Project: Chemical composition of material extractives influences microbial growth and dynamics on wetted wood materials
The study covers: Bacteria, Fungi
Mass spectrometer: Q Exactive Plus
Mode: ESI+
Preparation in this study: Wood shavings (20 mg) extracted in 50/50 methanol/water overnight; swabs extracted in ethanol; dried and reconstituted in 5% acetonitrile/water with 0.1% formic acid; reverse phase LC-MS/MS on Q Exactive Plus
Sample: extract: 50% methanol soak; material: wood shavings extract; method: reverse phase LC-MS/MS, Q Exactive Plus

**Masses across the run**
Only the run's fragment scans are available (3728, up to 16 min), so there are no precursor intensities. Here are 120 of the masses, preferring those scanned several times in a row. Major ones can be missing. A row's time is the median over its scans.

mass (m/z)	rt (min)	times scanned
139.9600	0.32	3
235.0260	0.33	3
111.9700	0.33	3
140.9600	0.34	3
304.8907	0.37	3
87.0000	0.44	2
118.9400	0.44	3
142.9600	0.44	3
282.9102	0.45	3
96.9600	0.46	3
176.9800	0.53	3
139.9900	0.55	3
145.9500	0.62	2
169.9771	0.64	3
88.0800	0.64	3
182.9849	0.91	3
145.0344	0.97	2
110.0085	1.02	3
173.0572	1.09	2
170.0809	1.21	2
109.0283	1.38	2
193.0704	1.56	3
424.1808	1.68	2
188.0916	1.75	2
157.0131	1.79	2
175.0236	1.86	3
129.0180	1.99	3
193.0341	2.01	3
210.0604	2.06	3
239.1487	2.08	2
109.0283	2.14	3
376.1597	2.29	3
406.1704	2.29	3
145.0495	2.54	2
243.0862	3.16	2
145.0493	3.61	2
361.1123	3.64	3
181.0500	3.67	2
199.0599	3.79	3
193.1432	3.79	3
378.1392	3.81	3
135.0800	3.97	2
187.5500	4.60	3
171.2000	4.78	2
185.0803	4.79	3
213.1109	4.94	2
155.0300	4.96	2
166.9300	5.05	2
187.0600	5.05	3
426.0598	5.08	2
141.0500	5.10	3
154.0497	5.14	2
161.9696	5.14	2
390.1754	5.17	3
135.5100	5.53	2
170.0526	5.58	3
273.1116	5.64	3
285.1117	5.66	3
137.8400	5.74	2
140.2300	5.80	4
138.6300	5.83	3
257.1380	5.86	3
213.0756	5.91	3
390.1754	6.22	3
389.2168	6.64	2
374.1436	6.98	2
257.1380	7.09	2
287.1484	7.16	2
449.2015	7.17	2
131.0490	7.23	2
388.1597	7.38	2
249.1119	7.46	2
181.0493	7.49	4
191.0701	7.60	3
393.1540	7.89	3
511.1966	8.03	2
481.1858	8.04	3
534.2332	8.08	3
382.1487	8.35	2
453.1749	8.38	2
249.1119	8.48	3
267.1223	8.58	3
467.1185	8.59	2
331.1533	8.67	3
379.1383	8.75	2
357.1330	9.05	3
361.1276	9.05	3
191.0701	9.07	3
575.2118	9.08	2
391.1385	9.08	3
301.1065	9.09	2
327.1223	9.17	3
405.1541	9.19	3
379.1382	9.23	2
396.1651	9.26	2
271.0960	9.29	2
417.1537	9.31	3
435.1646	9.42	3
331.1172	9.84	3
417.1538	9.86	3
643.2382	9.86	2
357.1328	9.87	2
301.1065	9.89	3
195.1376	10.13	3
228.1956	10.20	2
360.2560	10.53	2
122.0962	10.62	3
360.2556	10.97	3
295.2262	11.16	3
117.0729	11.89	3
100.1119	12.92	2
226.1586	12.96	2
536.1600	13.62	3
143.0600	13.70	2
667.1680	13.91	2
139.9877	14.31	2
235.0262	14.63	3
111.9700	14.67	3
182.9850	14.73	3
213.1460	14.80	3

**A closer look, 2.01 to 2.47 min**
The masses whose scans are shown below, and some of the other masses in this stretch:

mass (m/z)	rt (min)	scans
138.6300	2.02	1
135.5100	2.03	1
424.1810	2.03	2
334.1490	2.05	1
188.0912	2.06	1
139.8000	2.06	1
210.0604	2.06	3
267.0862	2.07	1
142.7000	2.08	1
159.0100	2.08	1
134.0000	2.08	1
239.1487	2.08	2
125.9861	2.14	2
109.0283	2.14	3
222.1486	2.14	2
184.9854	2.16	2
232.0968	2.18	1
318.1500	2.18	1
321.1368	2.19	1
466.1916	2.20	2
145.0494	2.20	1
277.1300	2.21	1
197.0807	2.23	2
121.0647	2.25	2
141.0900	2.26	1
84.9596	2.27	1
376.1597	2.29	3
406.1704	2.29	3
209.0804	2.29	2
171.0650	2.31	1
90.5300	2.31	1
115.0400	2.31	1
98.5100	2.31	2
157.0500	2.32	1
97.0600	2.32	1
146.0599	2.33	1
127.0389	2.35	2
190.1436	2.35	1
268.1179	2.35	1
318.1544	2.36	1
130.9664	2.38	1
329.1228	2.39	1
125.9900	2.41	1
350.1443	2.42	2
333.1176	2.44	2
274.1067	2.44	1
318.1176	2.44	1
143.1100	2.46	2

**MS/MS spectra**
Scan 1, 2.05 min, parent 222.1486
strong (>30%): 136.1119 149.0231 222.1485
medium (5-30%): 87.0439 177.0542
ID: By mass alone: 136.1119 C9H14N+, 87.0439 C4H7O2+. No confident formula. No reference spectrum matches.

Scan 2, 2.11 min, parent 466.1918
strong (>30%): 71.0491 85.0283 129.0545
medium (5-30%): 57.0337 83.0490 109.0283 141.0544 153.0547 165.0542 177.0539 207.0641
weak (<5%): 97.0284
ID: Likely formula C19H28O12 ([M+NH4]+, ion C19H32NO12+). Class: Organooxygen compounds.
Fragment ions: 207.0641 C11H11O4+; 177.0539 C10H9O3+; 165.0542 C9H9O3+; 153.0547 C8H9O3+; 141.0544 C7H9O3+; 129.0545 C6H9O3+; 109.0283 C6H5O2+; 97.0284 C5H5O2+; 85.0283 C4H5O2+; 83.0490 C5H7O+; 71.0491 C4H7O+; 57.0337 C3H5O+

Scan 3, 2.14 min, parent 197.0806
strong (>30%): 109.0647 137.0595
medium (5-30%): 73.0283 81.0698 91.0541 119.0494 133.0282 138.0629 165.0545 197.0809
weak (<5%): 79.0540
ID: Level 3: related to the [M+H]+ ion of 2,6-Dimethoxy-4-methylphenol, COc1cc(C)cc(OC)c1O, with +CO (+27.9949 Da). 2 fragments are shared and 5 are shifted. So [M+H]+ of C10H12O4. The link is tentative.
Fragment ions: 197.0809 C10H13O4+ precursor; 165.0545 C9H9O3+; 137.0595 C8H9O2+; 119.0494 C8H7O+; 109.0647 C7H9O+; 91.0541 C7H7+; 81.0698 C6H9+; 79.0540 C6H7+

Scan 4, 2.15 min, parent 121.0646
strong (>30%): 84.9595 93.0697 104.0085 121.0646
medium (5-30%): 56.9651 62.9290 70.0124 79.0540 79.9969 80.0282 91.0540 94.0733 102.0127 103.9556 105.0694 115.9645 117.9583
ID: Composition C8H9O+; not identified further. This scan alone may not settle the call. Much of the strong signal is not assigned to this ion.

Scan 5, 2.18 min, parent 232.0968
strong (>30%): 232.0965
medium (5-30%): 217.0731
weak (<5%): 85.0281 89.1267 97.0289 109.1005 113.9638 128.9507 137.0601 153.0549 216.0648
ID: Tentative composition C13H14NO3+.
Structure candidates for C13H13NO3 [M+H]+, most likely first: 5-(2-cyclopropyl-1,3-oxazol-4-yl)-2-methoxyphenol, COc1ccc(-c2coc(C3CC3)n2)cc1O 20%; 2-(3,4-dimethoxyphenyl)pyridin-3-ol, COc1ccc(-c2ncccc2O)cc1OC 6%; something else 74%
Fragment ions: 232.0965 C13H14NO3+ precursor; 217.0731 C12H11NO3+•; 216.0648 C12H10NO3+; 153.0549 C8H9O3+; 137.0601 C8H9O2+; 97.0289 C5H5O2+; 85.0281 C4H5O2+

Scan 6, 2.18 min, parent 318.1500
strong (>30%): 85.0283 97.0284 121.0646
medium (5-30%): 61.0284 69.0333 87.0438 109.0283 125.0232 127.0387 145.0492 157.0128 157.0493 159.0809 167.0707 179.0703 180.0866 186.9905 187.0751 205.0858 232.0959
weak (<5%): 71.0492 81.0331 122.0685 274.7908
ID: By mass alone: 167.0707 C9H11O3+, 97.0284 C5H5O2+, 87.0438 C4H7O2+, 85.0283 C4H5O2+, 61.0284 C2H5O2+. Formula candidates: C18H21FNO3+ 0.30. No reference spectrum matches.

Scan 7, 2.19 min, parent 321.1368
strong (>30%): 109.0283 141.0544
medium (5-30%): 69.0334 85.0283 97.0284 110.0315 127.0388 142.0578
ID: By mass alone: 127.0388 C6H7O3+, 109.0283 C6H5O2+, 97.0284 C5H5O2+, 85.0283 C4H5O2+. No confident formula. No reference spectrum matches.

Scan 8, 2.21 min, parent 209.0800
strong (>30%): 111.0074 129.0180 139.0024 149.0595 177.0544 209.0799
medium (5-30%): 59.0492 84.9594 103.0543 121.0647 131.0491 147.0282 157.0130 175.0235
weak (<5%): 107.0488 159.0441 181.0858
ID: Composition C11H13O4+; not identified further.
Fragment ions: 209.0799 C11H13O4+ precursor; 181.0858 C10H13O3+; 177.0544 C10H9O3+; 159.0441 C10H7O2+; 149.0595 C9H9O2+; 131.0491 C9H7O+; 129.0180 C5H5O4+; 121.0647 C8H9O+; 111.0074 C5H3O3+; 107.0488 C7H7O+; 103.0543 C8H7+; 59.0492 C3H7O+

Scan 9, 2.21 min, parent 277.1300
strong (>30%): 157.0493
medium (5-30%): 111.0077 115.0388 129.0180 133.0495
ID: Best structure, with high confidence: Triethyl citrate, CCOC(=O)CC(O)(CC(=O)OCC)C(=O)OCC (C12H20O7, [M+H]+). Class: Carboxylic acids and derivatives.
Structure candidates for C12H20O7 [M+H]+, most likely first: Triethyl citrate, CCOC(=O)CC(O)(CC(=O)OCC)C(=O)OCC 93%; something else 7%
Fragment ions: 157.0493 C7H9O4+; 133.0495 C5H9O4+; 129.0180 C5H5O4+; 115.0388 C5H7O3+; 111.0077 C5H3O3+

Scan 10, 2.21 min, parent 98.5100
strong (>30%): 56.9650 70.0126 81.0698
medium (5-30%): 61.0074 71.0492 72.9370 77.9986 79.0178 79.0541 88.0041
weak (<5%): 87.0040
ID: No confident formula. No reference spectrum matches.

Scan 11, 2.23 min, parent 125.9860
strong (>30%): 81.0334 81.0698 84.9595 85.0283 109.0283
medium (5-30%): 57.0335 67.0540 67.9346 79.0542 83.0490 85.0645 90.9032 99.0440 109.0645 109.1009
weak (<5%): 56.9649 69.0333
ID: No confident formula. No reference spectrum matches.

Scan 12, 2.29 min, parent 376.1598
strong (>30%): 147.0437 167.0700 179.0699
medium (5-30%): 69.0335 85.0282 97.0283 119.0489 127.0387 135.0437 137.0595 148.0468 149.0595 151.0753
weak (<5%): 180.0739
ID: Likely formula C16H22O9 ([M+NH4]+, ion C16H26NO9+).
Structure candidates for C16H22O9 [M+NH4]+, most likely first: COc1cc(C2OC3OC(CO)C(O)C(O)C3OC2CO)ccc1O 4%; COc1cc(C2OC2CO)ccc1OC1OC(CO)C(O)C(O)C1O (in silico) 4%; COc1cc(C2OC3C(OC2CO)OC(CO)C(O)C3O)ccc1O 3%; something else 89%
Fragment ions: 179.0699 C10H11O3+; 167.0700 C9H11O3+; 151.0753 C9H11O2+; 149.0595 C9H9O2+; 147.0437 C9H7O2+; 137.0595 C8H9O2+; 135.0437 C8H7O2+; 127.0387 C6H7O3+; 119.0489 C8H7O+; 97.0283 C5H5O2+; 85.0282 C4H5O2+; 69.0335 C4H5O+

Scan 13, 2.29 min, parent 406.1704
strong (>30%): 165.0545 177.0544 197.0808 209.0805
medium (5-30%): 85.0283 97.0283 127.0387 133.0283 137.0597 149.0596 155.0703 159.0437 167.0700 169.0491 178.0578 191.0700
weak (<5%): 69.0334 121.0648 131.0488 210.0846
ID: Composition C17H28NO10+; not identified further.
Fragment ions: 209.0805 C11H13O4+; 197.0808 C10H13O4+; 191.0700 C11H11O3+; 177.0544 C10H9O3+; 169.0491 C8H9O4+; 167.0700 C9H11O3+; 165.0545 C9H9O3+; 159.0437 C10H7O2+; 155.0703 C8H11O3+; 149.0596 C9H9O2+; 137.0597 C8H9O2+; 133.0283 C8H5O2+; 131.0488 C9H7O+; 127.0387 C6H7O3+; 121.0648 C8H9O+; 97.0283 C5H5O2+; 85.0283 C4H5O2+; 69.0334 C4H5O+

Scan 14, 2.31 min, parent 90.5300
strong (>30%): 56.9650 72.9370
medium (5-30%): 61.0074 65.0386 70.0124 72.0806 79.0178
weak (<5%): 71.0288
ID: No confident formula. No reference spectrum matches.

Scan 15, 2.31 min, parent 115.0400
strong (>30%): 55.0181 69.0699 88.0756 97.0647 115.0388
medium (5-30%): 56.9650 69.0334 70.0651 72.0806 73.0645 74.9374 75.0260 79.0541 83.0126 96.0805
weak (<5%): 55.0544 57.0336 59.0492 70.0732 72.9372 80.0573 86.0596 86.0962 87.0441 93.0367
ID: Mass differences fit CH4O to 83.0126, CH2O2 to 69.0334, C2H4O2 to 55.0181. By mass alone: 87.0441 C4H7O2+, 83.0126 C4H3O2+, 59.0492 C3H7O+, 57.0336 C3H5O+, 55.0544 C4H7+, 55.0181 C3H3O+. No confident formula. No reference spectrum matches.

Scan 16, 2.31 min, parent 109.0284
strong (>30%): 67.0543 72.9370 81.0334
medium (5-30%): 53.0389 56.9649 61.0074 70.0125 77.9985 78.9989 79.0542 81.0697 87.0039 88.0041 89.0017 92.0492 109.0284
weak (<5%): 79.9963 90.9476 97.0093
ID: Composition C6H5O2+; not identified further.

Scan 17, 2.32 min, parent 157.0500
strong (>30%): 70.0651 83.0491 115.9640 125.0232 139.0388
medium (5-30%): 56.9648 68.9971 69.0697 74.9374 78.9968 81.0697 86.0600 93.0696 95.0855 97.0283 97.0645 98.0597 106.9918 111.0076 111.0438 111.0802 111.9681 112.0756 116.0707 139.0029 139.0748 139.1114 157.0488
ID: Mass differences fit H2O to 139.0388, CH4O to 125.0232, C2H4O2 to 97.0283, C2H2O3 to 83.0491. By mass alone: 111.0076 C5H3O3+, 97.0283 C5H5O2+, 83.0491 C5H7O+, 81.0697 C6H9+, 69.0697 C5H9+. No confident formula. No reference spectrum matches.

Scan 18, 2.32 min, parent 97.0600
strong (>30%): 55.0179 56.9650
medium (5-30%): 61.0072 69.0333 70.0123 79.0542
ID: No confident formula. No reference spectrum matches.

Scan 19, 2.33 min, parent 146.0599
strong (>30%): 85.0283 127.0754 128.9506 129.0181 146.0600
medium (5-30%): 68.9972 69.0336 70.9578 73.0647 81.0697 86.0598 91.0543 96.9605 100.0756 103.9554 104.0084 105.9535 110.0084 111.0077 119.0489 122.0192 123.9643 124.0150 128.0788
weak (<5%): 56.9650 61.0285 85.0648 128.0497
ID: Tentative composition C9H8NO+. Much of the strong signal is not assigned to this ion.

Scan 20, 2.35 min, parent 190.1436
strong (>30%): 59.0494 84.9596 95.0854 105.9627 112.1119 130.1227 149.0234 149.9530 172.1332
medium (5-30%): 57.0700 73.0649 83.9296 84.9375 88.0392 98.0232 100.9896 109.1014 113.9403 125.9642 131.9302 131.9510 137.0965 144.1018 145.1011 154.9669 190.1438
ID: Composition C9H20NO3+; not identified further. Class: Carboxylic acids and derivatives.
Fragment ions: 190.1438 C9H20NO3+ precursor; 172.1332 C9H18NO2+; 144.1018 C7H14NO2+; 137.0965 C9H13O+; 130.1227 C7H16NO+; 112.1119 C7H14N+; 109.1014 C8H13+; 95.0854 C7H11+; 88.0392 C3H6NO2+; 73.0649 C4H9O+; 59.0494 C3H7O+; 57.0700 C4H9+

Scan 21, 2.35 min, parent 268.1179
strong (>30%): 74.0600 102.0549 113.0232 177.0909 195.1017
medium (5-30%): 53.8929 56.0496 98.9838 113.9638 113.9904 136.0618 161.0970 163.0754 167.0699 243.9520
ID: Tentative composition C13H18NO5+.
Fragment ions: 195.1017 C11H15O3+; 177.0909 C11H13O2+; 167.0699 C9H11O3+; 163.0754 C10H11O2+; 113.0232 C5H5O3+; 102.0549 C4H8NO2+; 74.0600 C3H8NO+; 56.0496 C3H6N+

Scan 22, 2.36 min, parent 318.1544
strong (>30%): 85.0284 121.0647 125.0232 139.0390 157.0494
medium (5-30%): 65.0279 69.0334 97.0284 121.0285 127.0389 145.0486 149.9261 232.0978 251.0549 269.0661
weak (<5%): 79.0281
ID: Likely Salidroside, OCC1OC(OCCc2ccc(O)cc2)C(O)C(O)C1O or a close isomer (C14H20O7, [M+NH4]+). Class: Organooxygen compounds.
Structure candidates for C14H20O7 [M+NH4]+, most likely first: Salidroside, OCC1OC(OCCc2ccc(O)cc2)C(O)C(O)C1O 48%; something else 52%
Fragment ions: 232.0978 C13H14NO3+; 157.0494 C7H9O4+; 145.0486 C6H9O4+; 139.0390 C7H7O3+; 127.0389 C6H7O3+; 125.0232 C6H5O3+; 121.0647 C8H9O+; 121.0285 C7H5O2+; 97.0284 C5H5O2+; 85.0284 C4H5O2+; 69.0334 C4H5O+

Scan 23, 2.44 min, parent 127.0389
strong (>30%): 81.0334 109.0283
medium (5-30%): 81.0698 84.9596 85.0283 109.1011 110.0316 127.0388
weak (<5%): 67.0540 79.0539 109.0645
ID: Composition C6H7O3+; not identified further.
Fragment ions: 127.0388 C6H7O3+ precursor; 109.0283 C6H5O2+; 85.0283 C4H5O2+; 81.0334 C5H5O+

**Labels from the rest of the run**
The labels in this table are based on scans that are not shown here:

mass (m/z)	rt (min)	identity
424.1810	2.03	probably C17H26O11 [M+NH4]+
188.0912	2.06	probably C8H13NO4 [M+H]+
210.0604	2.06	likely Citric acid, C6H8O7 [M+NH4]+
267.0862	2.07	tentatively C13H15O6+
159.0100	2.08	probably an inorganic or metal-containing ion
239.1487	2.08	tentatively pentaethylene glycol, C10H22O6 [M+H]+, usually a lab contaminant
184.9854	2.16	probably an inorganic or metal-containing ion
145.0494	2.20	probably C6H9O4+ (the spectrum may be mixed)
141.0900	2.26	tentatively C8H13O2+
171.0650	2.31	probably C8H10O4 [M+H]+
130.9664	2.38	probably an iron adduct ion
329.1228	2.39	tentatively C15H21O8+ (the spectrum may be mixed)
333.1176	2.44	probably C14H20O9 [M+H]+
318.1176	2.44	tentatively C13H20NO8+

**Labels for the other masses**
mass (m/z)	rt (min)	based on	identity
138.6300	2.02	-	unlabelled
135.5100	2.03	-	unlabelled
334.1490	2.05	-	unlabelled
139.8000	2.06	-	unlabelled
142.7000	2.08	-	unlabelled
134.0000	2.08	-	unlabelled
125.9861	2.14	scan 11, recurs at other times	unlabelled (perhaps background, or a peak's tail)
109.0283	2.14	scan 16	probably C6H5O2+
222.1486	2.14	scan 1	unlabelled
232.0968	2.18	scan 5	tentatively C13H14NO3+
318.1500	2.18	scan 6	unlabelled
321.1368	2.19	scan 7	unlabelled
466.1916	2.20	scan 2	probably C19H28O12 [M+NH4]+
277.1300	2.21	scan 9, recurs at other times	Triethyl citrate, C12H20O7 [M+H]+, usually a lab contaminant (perhaps background, or a peak's tail)
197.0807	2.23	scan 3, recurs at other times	probably C10H12O4 [M+H]+ (perhaps background, or a peak's tail)
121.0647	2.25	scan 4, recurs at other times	probably C8H9O+ (the spectrum may be mixed) (perhaps background, or a peak's tail)
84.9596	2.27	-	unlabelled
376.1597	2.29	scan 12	probably C16H22O9 [M+NH4]+
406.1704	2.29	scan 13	C17H28NO10+
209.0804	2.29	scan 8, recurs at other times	C11H13O4+ (perhaps background, or a peak's tail)
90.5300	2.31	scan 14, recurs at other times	unlabelled (perhaps background, or a peak's tail)
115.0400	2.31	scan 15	unlabelled
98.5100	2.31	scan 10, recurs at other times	unlabelled (perhaps background, or a peak's tail)
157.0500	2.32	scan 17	unlabelled
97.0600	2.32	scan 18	unlabelled
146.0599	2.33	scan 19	tentatively C9H8NO+ (the spectrum may be mixed)
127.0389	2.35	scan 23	C6H7O3+
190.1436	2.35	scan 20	C9H20NO3+
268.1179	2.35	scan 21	tentatively C13H18NO5+
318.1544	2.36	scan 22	likely Salidroside or an isomer, C14H20O7 [M+NH4]+
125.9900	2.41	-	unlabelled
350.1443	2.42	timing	probably [M+NH4]+ of the molecule that gives 333.1176 (C14H20O9)
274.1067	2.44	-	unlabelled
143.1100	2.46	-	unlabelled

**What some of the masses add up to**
- At 2.44 min, 2 masses probably come from one molecule, C14H20O9: 333.1176 [M+H]+ and 350.1443 [M+NH4]+.